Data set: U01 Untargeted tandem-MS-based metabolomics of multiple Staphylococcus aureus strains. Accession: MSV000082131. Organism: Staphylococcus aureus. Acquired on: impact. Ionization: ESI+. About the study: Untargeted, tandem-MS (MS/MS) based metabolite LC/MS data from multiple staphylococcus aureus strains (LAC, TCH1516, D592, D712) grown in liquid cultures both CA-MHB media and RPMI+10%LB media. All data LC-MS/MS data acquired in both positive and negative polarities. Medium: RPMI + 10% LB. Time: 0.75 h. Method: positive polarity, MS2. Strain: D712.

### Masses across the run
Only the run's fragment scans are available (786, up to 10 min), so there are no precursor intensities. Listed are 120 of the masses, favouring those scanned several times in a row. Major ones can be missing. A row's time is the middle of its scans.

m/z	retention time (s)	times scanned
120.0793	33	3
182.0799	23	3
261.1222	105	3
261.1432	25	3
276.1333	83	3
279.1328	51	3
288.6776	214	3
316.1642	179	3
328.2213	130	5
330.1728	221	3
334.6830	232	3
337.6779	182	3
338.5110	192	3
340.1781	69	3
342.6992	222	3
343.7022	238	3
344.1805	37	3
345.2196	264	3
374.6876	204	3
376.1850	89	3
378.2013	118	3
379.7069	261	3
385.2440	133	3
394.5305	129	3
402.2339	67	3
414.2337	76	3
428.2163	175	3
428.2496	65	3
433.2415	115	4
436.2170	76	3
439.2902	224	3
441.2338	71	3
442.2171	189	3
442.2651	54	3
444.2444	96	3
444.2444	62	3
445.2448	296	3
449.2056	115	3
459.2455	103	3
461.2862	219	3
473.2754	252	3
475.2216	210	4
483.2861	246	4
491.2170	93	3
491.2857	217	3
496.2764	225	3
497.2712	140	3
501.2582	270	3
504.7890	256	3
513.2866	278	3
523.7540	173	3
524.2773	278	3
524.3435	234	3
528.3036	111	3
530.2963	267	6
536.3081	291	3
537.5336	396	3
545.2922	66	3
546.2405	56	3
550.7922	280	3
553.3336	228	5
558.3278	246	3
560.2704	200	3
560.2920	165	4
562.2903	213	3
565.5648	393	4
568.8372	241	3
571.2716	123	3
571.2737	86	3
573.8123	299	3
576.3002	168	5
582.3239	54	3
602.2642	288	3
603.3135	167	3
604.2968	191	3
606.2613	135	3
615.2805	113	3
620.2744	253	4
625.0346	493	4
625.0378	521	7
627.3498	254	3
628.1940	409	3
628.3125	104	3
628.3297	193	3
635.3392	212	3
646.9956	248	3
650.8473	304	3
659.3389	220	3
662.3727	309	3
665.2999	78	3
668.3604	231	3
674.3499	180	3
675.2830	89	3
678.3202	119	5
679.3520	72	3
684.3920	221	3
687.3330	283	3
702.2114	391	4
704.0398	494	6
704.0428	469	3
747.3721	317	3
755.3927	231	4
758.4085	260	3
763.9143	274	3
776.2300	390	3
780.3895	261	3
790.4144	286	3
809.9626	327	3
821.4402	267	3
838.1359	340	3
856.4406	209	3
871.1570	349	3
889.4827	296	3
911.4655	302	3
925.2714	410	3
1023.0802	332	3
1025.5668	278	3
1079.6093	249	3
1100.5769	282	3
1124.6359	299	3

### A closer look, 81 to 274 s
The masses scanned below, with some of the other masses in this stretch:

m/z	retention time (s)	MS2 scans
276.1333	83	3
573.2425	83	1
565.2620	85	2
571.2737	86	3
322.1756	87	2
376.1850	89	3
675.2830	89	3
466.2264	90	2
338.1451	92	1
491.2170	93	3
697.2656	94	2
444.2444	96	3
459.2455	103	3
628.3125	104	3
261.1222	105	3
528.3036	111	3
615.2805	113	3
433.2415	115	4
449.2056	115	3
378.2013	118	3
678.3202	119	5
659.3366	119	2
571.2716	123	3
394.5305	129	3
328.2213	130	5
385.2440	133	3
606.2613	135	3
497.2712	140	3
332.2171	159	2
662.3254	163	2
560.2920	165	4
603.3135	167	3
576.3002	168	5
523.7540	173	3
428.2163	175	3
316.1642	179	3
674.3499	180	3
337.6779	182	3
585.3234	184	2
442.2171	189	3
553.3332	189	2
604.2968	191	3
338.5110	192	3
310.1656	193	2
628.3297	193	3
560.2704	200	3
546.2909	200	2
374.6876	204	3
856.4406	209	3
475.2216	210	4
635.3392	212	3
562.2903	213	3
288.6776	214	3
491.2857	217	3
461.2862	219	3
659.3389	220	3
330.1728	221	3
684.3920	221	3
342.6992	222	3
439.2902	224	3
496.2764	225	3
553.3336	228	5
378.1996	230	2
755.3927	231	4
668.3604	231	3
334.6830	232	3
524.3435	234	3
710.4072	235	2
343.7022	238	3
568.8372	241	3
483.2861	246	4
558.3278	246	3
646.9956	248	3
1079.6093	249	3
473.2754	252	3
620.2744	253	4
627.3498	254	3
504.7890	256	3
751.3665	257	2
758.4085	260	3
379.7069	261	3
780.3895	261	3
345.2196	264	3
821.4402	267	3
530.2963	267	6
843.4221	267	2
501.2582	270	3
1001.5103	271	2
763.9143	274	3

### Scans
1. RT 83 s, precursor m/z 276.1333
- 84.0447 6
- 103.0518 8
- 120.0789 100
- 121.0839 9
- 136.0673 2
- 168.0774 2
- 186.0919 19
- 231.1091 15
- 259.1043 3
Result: Tentative composition C14H18N3O3+. This ion alone may not settle the call. (p = 0.80).
Peaks:
  120.0789 C8H10N+
  84.0447 C4H6NO+

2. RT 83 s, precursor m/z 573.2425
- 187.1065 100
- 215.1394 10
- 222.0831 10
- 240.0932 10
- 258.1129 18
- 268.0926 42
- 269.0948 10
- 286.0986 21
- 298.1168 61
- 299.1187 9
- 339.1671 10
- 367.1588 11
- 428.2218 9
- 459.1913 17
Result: Tentatively Cyclo(S-Phe-S-Gln), NC(=O)CCC1NC(=O)C(Cc2ccccc2)NC1=O or a related isomer (C14H17N3O3, [2M+Na]+). (p = 0.60). Class: Carboxylic acids and derivatives. This ion alone may not settle the call.
Peaks:
  286.0986 C9H17N3NaO6+
  187.1065 C8H15N2O3+

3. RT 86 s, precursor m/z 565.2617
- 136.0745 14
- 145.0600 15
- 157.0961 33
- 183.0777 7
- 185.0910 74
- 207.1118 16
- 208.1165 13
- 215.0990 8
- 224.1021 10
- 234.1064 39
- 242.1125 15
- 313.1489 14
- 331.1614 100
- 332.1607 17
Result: C25H37N6O9+; most likely C25H36N6O9 as [M+H]+. No structure assigned. (p = 0.82). Class: Polypeptides.
Peaks:
  242.1125 C10H16N3O4+
  234.1064 C8H16N3O5+
  224.1021 C10H14N3O3+
  215.0990 C4H15N4O6+
  207.1118 C11H15N2O2+
  185.0910 C8H13N2O3+
  157.0961 C7H13N2O2+
  145.0600 C5H9N2O3+
  136.0745 C8H10NO+
Ranked candidates for C25H36N6O9 [M+H]+:
  11% CC(N)C(=O)NC(Cc1ccc(O)cc1)C(=O)N1CCCC1C(=O)NC(CO)C(=O)NCC(=O)NC(C)C(=O)O (in silico)
  89% none of these

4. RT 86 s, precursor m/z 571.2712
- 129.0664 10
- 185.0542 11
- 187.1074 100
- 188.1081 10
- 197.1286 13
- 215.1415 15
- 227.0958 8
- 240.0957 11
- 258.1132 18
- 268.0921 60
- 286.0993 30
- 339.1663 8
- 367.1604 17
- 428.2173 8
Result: C24H39N6O10+; most likely C24H38N6O10 as [M+H]+. No structure assigned. This scan alone may not settle the call. (p = 0.78).
Peaks:
  428.2173 C23H30N3O5+
  339.1663 C15H23N4O5+
  268.0921 C11H14N3O5+
  240.0957 C10H14N3O4+
  227.0958 C5H15N4O6+
  215.1415 C15H19O+
  197.1286 C10H17N2O2+
  187.1074 C8H15N2O3+
  185.0542 C7H9N2O4+
  129.0664 C5H9N2O2+

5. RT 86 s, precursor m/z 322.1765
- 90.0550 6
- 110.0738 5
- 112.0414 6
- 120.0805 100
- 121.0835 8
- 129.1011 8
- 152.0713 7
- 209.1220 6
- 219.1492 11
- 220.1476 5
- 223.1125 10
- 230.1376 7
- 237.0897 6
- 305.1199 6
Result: C16H24N3O4+; most likely C16H23N3O4 as [M+H]+. No structure assigned. (p = 0.89).
Peaks:
  230.1376 C11H20NO4+ (loss of C5H4N2)
  219.1492 C13H19N2O+
  129.1011 C6H13N2O+
  120.0805 C8H10N+
  90.0550 C3H8NO2+
Ranked candidates for C16H23N3O4 [M+H]+:
  6% Phe-Val-Gly, CC(C)C(NC(=O)C(N)Cc1ccccc1)C(=O)NCC(=O)O
  4% Phe-Gly-Val, CC(C)C(NC(=O)CNC(=O)C(N)Cc1ccccc1)C(=O)O
  90% none of these

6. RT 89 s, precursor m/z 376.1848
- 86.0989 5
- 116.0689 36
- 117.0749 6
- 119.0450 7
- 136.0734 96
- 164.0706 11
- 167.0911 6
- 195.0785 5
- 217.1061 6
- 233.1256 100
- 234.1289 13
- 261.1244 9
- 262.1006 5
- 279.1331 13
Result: Tentatively Pro-Tyr-Pro, O=C(NC(Cc1ccc(O)cc1)C(=O)N1CCCC1C(=O)O)C1CCCN1 or a related isomer (C19H25N3O5, [M+H]+). (p = 0.61).
Peaks:
  279.1331 C14H19N2O4+ (loss of C5H7NO)
  233.1256 C13H17N2O2+
  217.1061 C10H17O5+
  195.0785 C14H11O+
  167.0911 C6H15O5+
  164.0706 C9H10NO2+
  119.0450 C3H7N2O3+
  116.0689 C5H10NO2+

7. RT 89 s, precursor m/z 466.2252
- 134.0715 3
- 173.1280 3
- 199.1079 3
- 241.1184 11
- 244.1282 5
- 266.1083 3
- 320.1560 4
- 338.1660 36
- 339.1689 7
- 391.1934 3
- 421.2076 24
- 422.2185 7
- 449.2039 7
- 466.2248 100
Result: C19H33N5NaO7+; most likely C19H33N5O7 as [M+Na]+. No structure assigned. This scan alone may not settle the call. (p = 0.92).
Peaks:
  466.2248 C19H33N5NaO7+ precursor
  391.1934 C17H28N4NaO5+ (loss of C2H5NO2)

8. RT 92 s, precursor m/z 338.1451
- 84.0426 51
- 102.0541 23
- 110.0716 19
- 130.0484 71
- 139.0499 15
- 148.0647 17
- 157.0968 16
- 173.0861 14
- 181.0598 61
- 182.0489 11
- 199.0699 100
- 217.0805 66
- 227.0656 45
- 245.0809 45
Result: Fragments with one fitting formula: 102.0541 C4H8NO2+.

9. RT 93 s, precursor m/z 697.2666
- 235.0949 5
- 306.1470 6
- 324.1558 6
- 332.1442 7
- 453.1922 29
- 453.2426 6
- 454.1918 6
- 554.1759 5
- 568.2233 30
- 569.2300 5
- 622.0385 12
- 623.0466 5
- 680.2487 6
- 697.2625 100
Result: C27H42N6NaO14+; most likely C27H42N6O14 as [M+Na]+. No structure assigned. (p = 0.87) Class: Polypeptides. This ion alone may not settle the call.

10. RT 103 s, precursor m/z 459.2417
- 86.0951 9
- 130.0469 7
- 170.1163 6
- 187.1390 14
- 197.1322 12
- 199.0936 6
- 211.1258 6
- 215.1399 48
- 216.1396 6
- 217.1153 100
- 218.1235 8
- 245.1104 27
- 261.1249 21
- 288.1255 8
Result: C20H35N4O8+; most likely C20H34N4O8 as [M+H]+. No structure assigned. (p = 0.89). Class: Polypeptides. This scan alone may not settle the call.
Peaks:
  245.1104 C10H17N2O5+
  217.1153 C9H17N2O4+
  211.1258 C7H19N2O5+
  197.1322 C15H17+
  170.1163 C9H16NO2+
  86.0951 C5H12N+
Ranked candidates for C20H34N4O8 [M+H]+:
  7% CCC(C)C(NC(=O)C(N)CCC(=O)O)C(=O)N1CCCC1C(=O)NC(C(=O)O)C(C)O (in silico)
  5% CC(C)CC(NC(=O)C(N)CCC(=O)O)C(=O)N1CCCC1C(=O)NC(C(=O)O)C(C)O (in silico)
  88% none of these

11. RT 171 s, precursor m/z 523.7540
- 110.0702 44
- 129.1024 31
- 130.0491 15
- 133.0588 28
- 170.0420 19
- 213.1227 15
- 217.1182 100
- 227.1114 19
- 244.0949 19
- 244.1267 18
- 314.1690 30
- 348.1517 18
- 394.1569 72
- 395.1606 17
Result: Fragments with one fitting formula: 130.0491 C5H8NO3+, 129.1024 C6H13N2O+.

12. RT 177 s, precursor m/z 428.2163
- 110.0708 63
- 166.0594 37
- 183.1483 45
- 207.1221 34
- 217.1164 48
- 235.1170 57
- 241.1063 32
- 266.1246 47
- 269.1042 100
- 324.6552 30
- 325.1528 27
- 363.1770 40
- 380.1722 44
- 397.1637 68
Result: Unassigned.

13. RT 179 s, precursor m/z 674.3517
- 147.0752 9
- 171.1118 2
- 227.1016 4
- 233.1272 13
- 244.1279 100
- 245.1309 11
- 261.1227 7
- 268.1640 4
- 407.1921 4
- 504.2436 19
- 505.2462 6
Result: Tentatively CC(N)C(=O)NC(C(=O)N1CCCC1C(=O)NC(Cc1ccc(O)cc1)C(=O)N1CCCC1C(=O)NC(CCC(N)=O)C(=O)O)C(C)C or a related isomer (C32H47N7O9, [M+H]+). (p = 0.51).
Peaks:
  268.1640 C13H22N3O3+
  261.1227 C14H17N2O3+
  233.1272 C13H17N2O2+
  147.0752 C5H11N2O3+

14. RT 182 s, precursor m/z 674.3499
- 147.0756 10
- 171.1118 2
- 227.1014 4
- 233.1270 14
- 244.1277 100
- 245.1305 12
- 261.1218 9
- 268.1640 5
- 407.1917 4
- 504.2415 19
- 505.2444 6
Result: Tentatively CC(N)C(=O)NC(C(=O)N1CCCC1C(=O)NC(Cc1ccc(O)cc1)C(=O)N1CCCC1C(=O)NC(CCC(N)=O)C(=O)O)C(C)C or a related isomer (C32H47N7O9, [M+H]+). (p = 0.51).
Peaks:
  268.1640 C13H22N3O3+
  261.1218 C14H17N2O3+
  233.1270 C13H17N2O2+
  147.0756 C5H11N2O3+

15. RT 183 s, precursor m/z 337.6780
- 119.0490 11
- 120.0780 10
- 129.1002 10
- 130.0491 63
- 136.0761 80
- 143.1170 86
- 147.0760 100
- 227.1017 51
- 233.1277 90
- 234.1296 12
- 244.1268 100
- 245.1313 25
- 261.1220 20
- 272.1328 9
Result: Fragments with one fitting formula: 130.0491 C5H8NO3+.

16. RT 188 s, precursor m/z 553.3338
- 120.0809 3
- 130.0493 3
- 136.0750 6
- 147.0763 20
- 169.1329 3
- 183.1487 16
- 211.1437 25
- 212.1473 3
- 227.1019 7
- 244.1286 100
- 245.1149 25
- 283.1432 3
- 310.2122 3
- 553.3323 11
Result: Tentatively CC(C)CC(N)C(=O)N1CCCC1C(=O)NC(C(=O)N1CCCC1C(=O)NC(CCC(N)=O)C(=O)O)C(C)C or a related isomer (C26H44N6O7, [M+H]+). (p = 0.58).
Peaks:
  553.3323 C26H45N6O7+ precursor
  244.1286 C10H18N3O4+
  211.1437 C11H19N2O2+
  183.1487 C10H19N2O+
  147.0763 C5H11N2O3+
  136.0750 C8H10NO+

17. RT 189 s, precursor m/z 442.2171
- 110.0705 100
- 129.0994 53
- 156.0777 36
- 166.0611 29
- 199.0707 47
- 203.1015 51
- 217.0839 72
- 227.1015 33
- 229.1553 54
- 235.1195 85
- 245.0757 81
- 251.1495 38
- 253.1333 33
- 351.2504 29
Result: Not annotated.

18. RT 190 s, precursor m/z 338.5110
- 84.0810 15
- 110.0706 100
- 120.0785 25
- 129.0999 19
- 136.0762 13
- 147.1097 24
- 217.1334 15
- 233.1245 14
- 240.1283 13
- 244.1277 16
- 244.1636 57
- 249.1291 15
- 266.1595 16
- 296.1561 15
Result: Fragments with one fitting formula: 84.0810 C5H10N+.

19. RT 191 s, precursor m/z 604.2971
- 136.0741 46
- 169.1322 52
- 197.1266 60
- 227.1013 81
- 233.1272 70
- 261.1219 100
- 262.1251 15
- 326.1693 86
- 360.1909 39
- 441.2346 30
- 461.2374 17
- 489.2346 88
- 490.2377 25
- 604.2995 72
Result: [M+H]+ of C29H41N5O9; probably beta-casochemotide-1, CC(C)C(NC(=O)C1CCCN1C(=O)C(N)Cc1ccc(O)cc1)C(=O)NC(CCC(=O)O)C(=O)N1CCCC1C(=O)O or a near isomer. (p = 0.74). Class: Polypeptides.
Peaks:
  604.2995 C29H42N5O9+ precursor
  326.1693 C15H24N3O5+
  261.1219 C14H17N2O3+
  233.1272 C13H17N2O2+
  227.1013 C10H15N2O4+
  197.1266 C10H17N2O2+
  169.1322 C9H17N2O+
  136.0741 C8H10NO+

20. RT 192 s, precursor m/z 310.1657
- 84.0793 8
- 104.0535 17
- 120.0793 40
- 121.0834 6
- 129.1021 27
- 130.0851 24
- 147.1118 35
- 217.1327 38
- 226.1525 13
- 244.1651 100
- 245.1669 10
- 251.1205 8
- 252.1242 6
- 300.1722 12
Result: Fragments with one fitting formula: 84.0793 C5H10N+.

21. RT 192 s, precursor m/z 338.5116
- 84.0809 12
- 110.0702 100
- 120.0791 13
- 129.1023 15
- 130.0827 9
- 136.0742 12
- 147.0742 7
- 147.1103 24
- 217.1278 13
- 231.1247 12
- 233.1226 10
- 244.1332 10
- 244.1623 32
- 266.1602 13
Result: Fragments with one fitting formula: 129.1023 C6H13N2O+, 84.0809 C5H10N+.

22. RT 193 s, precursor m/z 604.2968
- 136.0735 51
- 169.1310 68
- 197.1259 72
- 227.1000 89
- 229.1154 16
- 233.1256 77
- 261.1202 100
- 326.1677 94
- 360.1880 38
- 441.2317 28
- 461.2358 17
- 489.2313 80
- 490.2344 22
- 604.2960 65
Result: [M+H]+ of C29H41N5O9; probably beta-casochemotide-1, CC(C)C(NC(=O)C1CCCN1C(=O)C(N)Cc1ccc(O)cc1)C(=O)NC(CCC(=O)O)C(=O)N1CCCC1C(=O)O or a near isomer. (p = 0.74).
Peaks:
  604.2960 C29H42N5O9+ precursor
  489.2313 C24H33N4O7+
  461.2358 C23H33N4O6+
  441.2317 C20H33N4O7+

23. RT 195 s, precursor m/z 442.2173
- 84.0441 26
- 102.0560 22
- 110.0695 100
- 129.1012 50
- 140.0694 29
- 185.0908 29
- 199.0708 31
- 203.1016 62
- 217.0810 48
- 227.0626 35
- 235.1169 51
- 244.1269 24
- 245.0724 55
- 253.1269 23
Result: Fragments with one fitting formula: 84.0441 C4H6NO+.

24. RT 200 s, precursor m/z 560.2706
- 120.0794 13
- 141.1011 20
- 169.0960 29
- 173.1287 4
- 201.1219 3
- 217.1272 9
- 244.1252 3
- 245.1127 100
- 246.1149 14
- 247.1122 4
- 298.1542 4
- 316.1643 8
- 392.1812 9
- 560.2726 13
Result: [M+H]+ of C27H37N5O8; probably CC(N)C(=O)N1CCCC1C(=O)NC(Cc1ccccc1)C(=O)N1CCCC1C(=O)NC(CCC(=O)O)C(=O)O or a near isomer. (p = 0.76). Class: Polypeptides.
Peaks:
  560.2726 C27H38N5O8+ precursor
  316.1643 C17H22N3O3+
  298.1542 C17H20N3O2+
  247.1122 C18H15O+
  245.1127 C10H17N2O5+
  217.1272 C8H17N4O3+
  169.0960 C8H13N2O2+
  141.1011 C7H13N2O+
  120.0794 C8H10N+

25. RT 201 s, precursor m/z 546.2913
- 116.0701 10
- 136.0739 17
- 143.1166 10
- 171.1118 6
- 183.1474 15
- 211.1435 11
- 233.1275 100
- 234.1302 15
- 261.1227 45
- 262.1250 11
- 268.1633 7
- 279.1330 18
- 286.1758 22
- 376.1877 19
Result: Tentatively CC(N)C(=O)NC(C(=O)N1CCCC1C(=O)NC(Cc1ccc(O)cc1)C(=O)N1CCCC1C(=O)O)C(C)C or a related isomer (C27H39N5O7, [M+H]+). (p = 0.62). Class: Polypeptides.
Peaks:
  286.1758 C13H24N3O4+
  279.1330 C14H19N2O4+
  268.1633 C13H22N3O3+
  261.1227 C14H17N2O3+
  233.1275 C13H17N2O2+
  211.1435 C11H19N2O2+
  183.1474 C10H19N2O+
  171.1118 C8H15N2O2+
  143.1166 C7H15N2O+
  136.0739 C8H10NO+
  116.0701 C5H10NO2+

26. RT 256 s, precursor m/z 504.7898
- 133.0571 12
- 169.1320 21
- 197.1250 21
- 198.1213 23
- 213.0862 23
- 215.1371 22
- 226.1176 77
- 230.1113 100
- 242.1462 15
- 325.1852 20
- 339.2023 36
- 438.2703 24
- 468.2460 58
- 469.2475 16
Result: No annotation.

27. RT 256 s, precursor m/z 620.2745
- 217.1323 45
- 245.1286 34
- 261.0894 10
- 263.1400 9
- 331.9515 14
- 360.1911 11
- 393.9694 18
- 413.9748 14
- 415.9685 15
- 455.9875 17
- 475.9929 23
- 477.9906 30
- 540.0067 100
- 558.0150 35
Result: C29H42N5O8S+; most likely C29H41N5O8S as [M+H]+. No structure assigned. Some main peaks are unassigned, so the spectrum may be mixed.

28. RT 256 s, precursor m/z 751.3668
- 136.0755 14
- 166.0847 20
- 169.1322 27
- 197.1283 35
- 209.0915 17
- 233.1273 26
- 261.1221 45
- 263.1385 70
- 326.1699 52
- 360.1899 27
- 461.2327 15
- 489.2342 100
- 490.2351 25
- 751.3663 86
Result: [M+H]+ of C38H50N6O10; probably CC(C)C(NC(=O)C1CCCN1C(=O)C(N)Cc1ccc(O)cc1)C(=O)NC(CCC(=O)O)C(=O)N1CCCC1C(=O)NC(Cc1ccccc1)C(=O)O or a near isomer. (p = 0.77). Class: Carboxylic acids and derivatives.
Peaks:
  751.3663 C38H51N6O10+ precursor
  360.1899 C19H26N3O4+
  326.1699 C15H24N3O5+
  263.1385 C14H19N2O3+
  261.1221 C14H17N2O3+
  233.1273 C13H17N2O2+
  209.0915 C10H13N2O3+
  197.1283 C10H17N2O2+
  169.1322 C9H17N2O+
  166.0847 C9H12NO2+
  136.0755 C8H10NO+

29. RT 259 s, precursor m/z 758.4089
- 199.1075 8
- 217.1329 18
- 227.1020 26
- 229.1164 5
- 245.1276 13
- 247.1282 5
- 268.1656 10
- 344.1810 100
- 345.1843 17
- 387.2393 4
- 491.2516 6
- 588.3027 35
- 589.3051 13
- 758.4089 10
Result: C37H56N7O10+; most likely C37H55N7O10 as [M+H]+. No structure assigned. (p = 0.88). Class: Carboxylic acids and derivatives.
Peaks:
  758.4089 C37H56N7O10+ precursor
  245.1276 C14H17N2O2+
  217.1329 C13H17N2O+
  199.1075 C9H15N2O3+
Ranked candidates for C37H55N7O10 [M+H]+:
  22% CC(NC(=O)C(N)C(C)C)C(=O)N1CCCC1C(=O)NC(Cc1ccccc1)C(=O)N1CCCC1C(=O)NC(CCC(=O)O)C(=O)NC(C(=O)O)C(C)C (in silico)
  78% none of these

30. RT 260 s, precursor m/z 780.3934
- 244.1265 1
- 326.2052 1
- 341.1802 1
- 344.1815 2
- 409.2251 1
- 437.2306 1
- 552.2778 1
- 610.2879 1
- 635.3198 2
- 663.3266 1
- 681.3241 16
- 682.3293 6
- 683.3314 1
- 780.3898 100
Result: Comes out with scan 29, and together they fit one molecule, C37H55N7O10, as [M+H]+ there and [M+Na]+ here. The ion is then C37H55N7NaO10+.
Peaks:
  780.3898 C37H55N7NaO10+ precursor
  681.3241 C34H45N6O9+

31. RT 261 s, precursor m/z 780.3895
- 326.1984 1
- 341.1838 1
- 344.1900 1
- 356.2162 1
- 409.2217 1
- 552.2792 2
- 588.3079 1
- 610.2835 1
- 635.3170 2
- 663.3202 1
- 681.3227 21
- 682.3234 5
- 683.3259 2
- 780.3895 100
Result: Elutes with scan 29, and together they fit one molecule, C37H55N7O10, as [M+H]+ there and [M+Na]+ here. So this ion is probably C37H55N7NaO10+.

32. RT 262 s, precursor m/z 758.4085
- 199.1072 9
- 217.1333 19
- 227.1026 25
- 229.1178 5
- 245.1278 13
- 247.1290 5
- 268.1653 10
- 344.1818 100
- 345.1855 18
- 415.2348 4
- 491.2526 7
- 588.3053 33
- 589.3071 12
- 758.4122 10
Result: C37H56N7O10+; most likely C37H55N7O10 as [M+H]+. No structure assigned. (p = 0.88). Class: Carboxylic acids and derivatives.
Peaks:
  758.4122 C37H56N7O10+ precursor
  588.3053 C34H42N3O6+
  245.1278 C14H17N2O2+
  217.1333 C13H17N2O+
  199.1072 C9H15N2O3+
Ranked candidates for C37H55N7O10 [M+H]+:
  22% CC(NC(=O)C(N)C(C)C)C(=O)N1CCCC1C(=O)NC(Cc1ccccc1)C(=O)N1CCCC1C(=O)NC(CCC(=O)O)C(=O)NC(C(=O)O)C(C)C (in silico)
  78% none of these

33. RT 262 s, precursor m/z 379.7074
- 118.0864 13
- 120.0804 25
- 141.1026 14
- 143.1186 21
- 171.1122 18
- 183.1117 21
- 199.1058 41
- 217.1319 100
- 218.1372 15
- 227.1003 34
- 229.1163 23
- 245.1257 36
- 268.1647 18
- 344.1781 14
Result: Fragments with one fitting formula: 141.1026 C7H13N2O+, 120.0804 C8H10N+, 118.0864 C5H12NO2+.

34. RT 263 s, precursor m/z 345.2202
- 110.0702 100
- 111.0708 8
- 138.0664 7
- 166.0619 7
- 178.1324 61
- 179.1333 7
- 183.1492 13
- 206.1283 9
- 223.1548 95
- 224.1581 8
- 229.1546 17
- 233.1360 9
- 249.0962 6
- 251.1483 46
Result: Probably not a sample metabolite as such: magnesium adduct ion, MgC13H34N2O5Na+. (p = 0.51)

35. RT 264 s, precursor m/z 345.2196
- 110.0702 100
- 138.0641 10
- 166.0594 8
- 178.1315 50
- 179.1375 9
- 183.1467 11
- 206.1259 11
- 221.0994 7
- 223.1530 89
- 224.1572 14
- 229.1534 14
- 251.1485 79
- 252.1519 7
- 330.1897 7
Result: Probably not a sample metabolite as such: magnesium adduct ion, MgC13H34N2O5Na+. (p = 0.51)

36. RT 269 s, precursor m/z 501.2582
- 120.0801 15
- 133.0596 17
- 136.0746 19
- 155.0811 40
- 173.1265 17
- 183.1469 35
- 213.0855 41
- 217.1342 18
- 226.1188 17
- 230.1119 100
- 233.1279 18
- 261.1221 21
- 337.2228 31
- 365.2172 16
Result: Tentative formulas, best first: C27H37N2O7+, score 0.09. Fragments with one fitting formula: 120.0801 C8H10N+.

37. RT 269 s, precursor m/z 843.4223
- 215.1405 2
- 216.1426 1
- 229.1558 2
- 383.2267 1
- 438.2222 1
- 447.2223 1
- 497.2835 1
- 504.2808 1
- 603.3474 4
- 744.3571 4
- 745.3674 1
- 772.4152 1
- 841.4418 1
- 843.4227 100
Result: C38H60N8NaO12+; most likely C38H60N8O12 as [M+Na]+. No structure assigned. This ion alone may not settle the call. (p = 0.86)

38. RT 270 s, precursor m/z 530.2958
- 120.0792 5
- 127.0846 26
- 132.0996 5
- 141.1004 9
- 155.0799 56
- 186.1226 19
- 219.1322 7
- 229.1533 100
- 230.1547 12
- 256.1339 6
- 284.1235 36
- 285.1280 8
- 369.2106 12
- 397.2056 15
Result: Tentatively CCC(C)C(NC(=O)C1CCCN1C(=O)C(Cc1ccccc1)NC(=O)C1CCCN1C(=O)CN)C(=O)O or a related isomer (C27H39N5O6, [M+H]+). (p = 0.52). Class: Polypeptides.
Peaks:
  397.2056 C18H29N4O6+
  369.2106 C17H29N4O5+
  284.1235 C12H18N3O5+
  256.1339 C16H18NO2+
  229.1533 C11H21N2O3+
  219.1322 C9H19N2O4+
  186.1226 C8H16N3O2+
  155.0799 C7H11N2O2+
  141.1004 C7H13N2O+
  120.0792 C8H10N+
Ranked candidates for C27H39N5O6 [M+H]+:
  29% CCC(C)C(NC(=O)C1CCCN1C(=O)C(Cc1ccccc1)NC(=O)C1CCCN1C(=O)CN)C(=O)O
  17% CC(C)CC(NC(=O)C1CCCN1C(=O)C(Cc1ccccc1)NC(=O)C1CCCN1C(=O)CN)C(=O)O
  54% none of these

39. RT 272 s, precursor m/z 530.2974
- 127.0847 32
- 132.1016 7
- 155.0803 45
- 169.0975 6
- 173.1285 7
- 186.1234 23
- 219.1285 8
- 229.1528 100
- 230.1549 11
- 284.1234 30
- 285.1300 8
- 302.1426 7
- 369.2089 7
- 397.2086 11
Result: Tentatively CCC(C)C(NC(=O)C1CCCN1C(=O)C(Cc1ccccc1)NC(=O)C1CCCN1C(=O)CN)C(=O)O or a related isomer (C27H39N5O6, [M+H]+). (p = 0.52).
Peaks:
  369.2089 C17H29N4O5+
  302.1426 C11H20N5O5+
  284.1234 C12H18N3O5+
  229.1528 C11H21N2O3+
  186.1234 C8H16N3O2+
  173.1285 C8H17N2O2+
  169.0975 C8H13N2O2+
  155.0803 C7H11N2O2+
  132.1016 C6H14NO2+
Ranked candidates for C27H39N5O6 [M+H]+:
  29% CCC(C)C(NC(=O)C1CCCN1C(=O)C(Cc1ccccc1)NC(=O)C1CCCN1C(=O)CN)C(=O)O
  17% CC(C)CC(NC(=O)C1CCCN1C(=O)C(Cc1ccccc1)NC(=O)C1CCCN1C(=O)CN)C(=O)O
  54% none of these

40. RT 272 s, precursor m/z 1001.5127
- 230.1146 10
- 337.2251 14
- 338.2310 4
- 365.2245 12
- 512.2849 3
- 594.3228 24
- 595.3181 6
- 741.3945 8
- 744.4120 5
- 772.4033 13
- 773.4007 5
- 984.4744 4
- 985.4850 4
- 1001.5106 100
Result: Tentative composition C50H69N10O12+. This scan alone may not settle the call. (p = 0.82).
Peaks:
  1001.5106 C50H69N10O12+ precursor
  984.4744 C50H66N9O12+ (loss of NH3)
  337.2251 C22H29N2O+
Ranked candidates for C50H68N10O12 [M+H]+:
  21% CCC(C)C(NC(=O)C1CCCN1C(=O)CNC(=O)C1CCCN1C(=O)C(Cc1ccccc1)NC(=O)C1CCCN1C(=O)C(N)Cc1ccc(O)cc1)C(=O)N1CCCC1C(=O)NC(CC(N)=O)C(=O)O
  79% none of these

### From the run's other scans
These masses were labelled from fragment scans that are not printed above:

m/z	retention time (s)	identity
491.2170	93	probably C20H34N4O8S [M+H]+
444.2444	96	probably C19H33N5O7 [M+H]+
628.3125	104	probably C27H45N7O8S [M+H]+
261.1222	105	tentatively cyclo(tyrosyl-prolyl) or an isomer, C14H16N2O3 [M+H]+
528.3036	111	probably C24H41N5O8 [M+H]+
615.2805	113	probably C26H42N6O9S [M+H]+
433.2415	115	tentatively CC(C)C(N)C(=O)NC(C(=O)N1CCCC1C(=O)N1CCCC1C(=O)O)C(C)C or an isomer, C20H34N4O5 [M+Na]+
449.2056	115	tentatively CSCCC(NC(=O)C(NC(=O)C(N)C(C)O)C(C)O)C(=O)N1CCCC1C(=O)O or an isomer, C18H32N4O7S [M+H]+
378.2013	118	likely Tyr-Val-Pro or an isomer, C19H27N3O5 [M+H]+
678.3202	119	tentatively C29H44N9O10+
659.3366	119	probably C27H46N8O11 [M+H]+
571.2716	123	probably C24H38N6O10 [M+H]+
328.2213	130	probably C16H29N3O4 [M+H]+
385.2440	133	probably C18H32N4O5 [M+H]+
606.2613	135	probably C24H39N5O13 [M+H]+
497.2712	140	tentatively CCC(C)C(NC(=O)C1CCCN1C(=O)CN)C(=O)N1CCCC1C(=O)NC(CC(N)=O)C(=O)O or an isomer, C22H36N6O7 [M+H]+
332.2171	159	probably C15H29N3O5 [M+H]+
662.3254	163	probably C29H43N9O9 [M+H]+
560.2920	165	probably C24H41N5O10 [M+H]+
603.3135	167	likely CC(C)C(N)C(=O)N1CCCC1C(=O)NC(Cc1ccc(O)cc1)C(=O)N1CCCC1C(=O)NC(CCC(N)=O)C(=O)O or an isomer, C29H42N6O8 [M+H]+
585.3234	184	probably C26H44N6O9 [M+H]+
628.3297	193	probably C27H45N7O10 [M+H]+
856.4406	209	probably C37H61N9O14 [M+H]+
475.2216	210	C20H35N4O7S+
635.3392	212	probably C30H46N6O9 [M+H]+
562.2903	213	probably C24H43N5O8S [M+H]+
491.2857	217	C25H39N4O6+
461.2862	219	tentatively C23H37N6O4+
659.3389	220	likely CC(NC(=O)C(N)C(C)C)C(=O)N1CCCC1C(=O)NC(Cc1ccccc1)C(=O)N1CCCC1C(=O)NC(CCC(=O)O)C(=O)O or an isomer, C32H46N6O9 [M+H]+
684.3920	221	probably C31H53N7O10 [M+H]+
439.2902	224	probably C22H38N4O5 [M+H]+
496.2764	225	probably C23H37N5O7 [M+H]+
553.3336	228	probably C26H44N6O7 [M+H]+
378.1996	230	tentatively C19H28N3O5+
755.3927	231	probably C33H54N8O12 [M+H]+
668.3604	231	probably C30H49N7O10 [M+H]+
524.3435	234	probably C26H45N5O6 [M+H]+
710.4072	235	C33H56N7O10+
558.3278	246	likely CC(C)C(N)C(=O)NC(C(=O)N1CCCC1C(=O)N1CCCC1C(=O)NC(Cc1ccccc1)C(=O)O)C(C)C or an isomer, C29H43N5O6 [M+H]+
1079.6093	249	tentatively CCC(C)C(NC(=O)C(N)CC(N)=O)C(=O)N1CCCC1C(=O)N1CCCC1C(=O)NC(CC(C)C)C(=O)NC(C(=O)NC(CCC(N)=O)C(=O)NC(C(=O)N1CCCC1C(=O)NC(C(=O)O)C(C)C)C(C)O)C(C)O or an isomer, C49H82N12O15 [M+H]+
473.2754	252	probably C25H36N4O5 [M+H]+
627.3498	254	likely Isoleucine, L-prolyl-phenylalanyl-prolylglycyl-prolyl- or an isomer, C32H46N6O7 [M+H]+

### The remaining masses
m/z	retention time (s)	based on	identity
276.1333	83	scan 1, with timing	probably [M+H]+ of the molecule that gives 573.2425 (tentatively Cyclo(S-Phe-S-Gln) or an isomer)
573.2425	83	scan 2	tentatively Cyclo(S-Phe-S-Gln) or an isomer, C14H17N3O3 [2M+Na]+
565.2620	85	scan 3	probably C25H36N6O9 [M+H]+
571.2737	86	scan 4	probably C24H38N6O10 [M+H]+
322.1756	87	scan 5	probably C16H23N3O4 [M+H]+
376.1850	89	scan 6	tentatively Pro-Tyr-Pro or an isomer, C19H25N3O5 [M+H]+
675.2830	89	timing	probably [M+H]+ of the molecule that gives 697.2656 (C27H42N6O14)
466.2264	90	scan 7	probably C19H33N5O7 [M+Na]+
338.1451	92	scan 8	unlabelled
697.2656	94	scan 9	probably C27H42N6O14 [M+Na]+
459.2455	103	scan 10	probably C20H34N4O8 [M+H]+
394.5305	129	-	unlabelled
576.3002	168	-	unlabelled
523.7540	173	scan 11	unlabelled
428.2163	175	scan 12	unlabelled
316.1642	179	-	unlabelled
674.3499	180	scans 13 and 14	tentatively CC(N)C(=O)NC(C(=O)N1CCCC1C(=O)NC(Cc1ccc(O)cc1)C(=O)N1CCCC1C(=O)NC(CCC(N)=O)C(=O)O)C(C)C or an isomer, C32H47N7O9 [M+H]+
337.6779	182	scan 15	unlabelled
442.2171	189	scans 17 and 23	unlabelled
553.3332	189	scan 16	tentatively CC(C)CC(N)C(=O)N1CCCC1C(=O)NC(C(=O)N1CCCC1C(=O)NC(CCC(N)=O)C(=O)O)C(C)C or an isomer, C26H44N6O7 [M+H]+
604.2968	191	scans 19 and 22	likely beta-casochemotide-1 or an isomer, C29H41N5O9 [M+H]+
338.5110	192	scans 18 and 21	unlabelled
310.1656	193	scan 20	unlabelled
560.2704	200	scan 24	likely CC(N)C(=O)N1CCCC1C(=O)NC(Cc1ccccc1)C(=O)N1CCCC1C(=O)NC(CCC(=O)O)C(=O)O or an isomer, C27H37N5O8 [M+H]+
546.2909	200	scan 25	tentatively CC(N)C(=O)NC(C(=O)N1CCCC1C(=O)NC(Cc1ccc(O)cc1)C(=O)N1CCCC1C(=O)O)C(C)C or an isomer, C27H39N5O7 [M+H]+
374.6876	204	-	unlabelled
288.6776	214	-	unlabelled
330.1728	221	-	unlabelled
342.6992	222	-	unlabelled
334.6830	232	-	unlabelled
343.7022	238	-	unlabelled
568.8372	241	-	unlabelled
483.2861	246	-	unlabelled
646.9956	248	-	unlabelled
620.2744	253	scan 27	probably C29H41N5O8S [M+H]+ (the spectrum may be mixed)
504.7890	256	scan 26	unlabelled
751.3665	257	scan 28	likely CC(C)C(NC(=O)C1CCCN1C(=O)C(N)Cc1ccc(O)cc1)C(=O)NC(CCC(=O)O)C(=O)N1CCCC1C(=O)NC(Cc1ccccc1)C(=O)O or an isomer, C38H50N6O10 [M+H]+
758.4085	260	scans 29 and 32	probably C37H55N7O10 [M+H]+
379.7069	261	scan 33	unlabelled
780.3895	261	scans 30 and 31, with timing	probably [M+Na]+ of the molecule that gives 758.4085 (C37H55N7O10)
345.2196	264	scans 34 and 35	probably a magnesium adduct ion
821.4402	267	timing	probably [M+H]+ of the molecule that gives 843.4221 (C38H60N8O12)
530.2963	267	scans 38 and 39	tentatively CCC(C)C(NC(=O)C1CCCN1C(=O)C(Cc1ccccc1)NC(=O)C1CCCN1C(=O)CN)C(=O)O or an isomer, C27H39N5O6 [M+H]+
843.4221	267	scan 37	probably C38H60N8O12 [M+Na]+
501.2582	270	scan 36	unlabelled
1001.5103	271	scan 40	tentatively C50H69N10O12+
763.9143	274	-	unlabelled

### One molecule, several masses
- At 83 s, 2 masses probably come from one molecule, tentatively Cyclo(S-Phe-S-Gln) or an isomer (C14H17N3O3): 573.2425 [2M+Na]+ and 276.1333 [M+H]+.
- At 94 s, 2 masses probably come from one molecule, C27H42N6O14: 697.2656 [M+Na]+ and 675.2830 [M+H]+.
- At 260 s, 2 masses probably come from one molecule, C37H55N7O10: 758.4085 [M+H]+ and 780.3895 [M+Na]+.
- At 267 s, 2 masses probably come from one molecule, C38H60N8O12: 843.4221 [M+Na]+ and 821.4402 [M+H]+.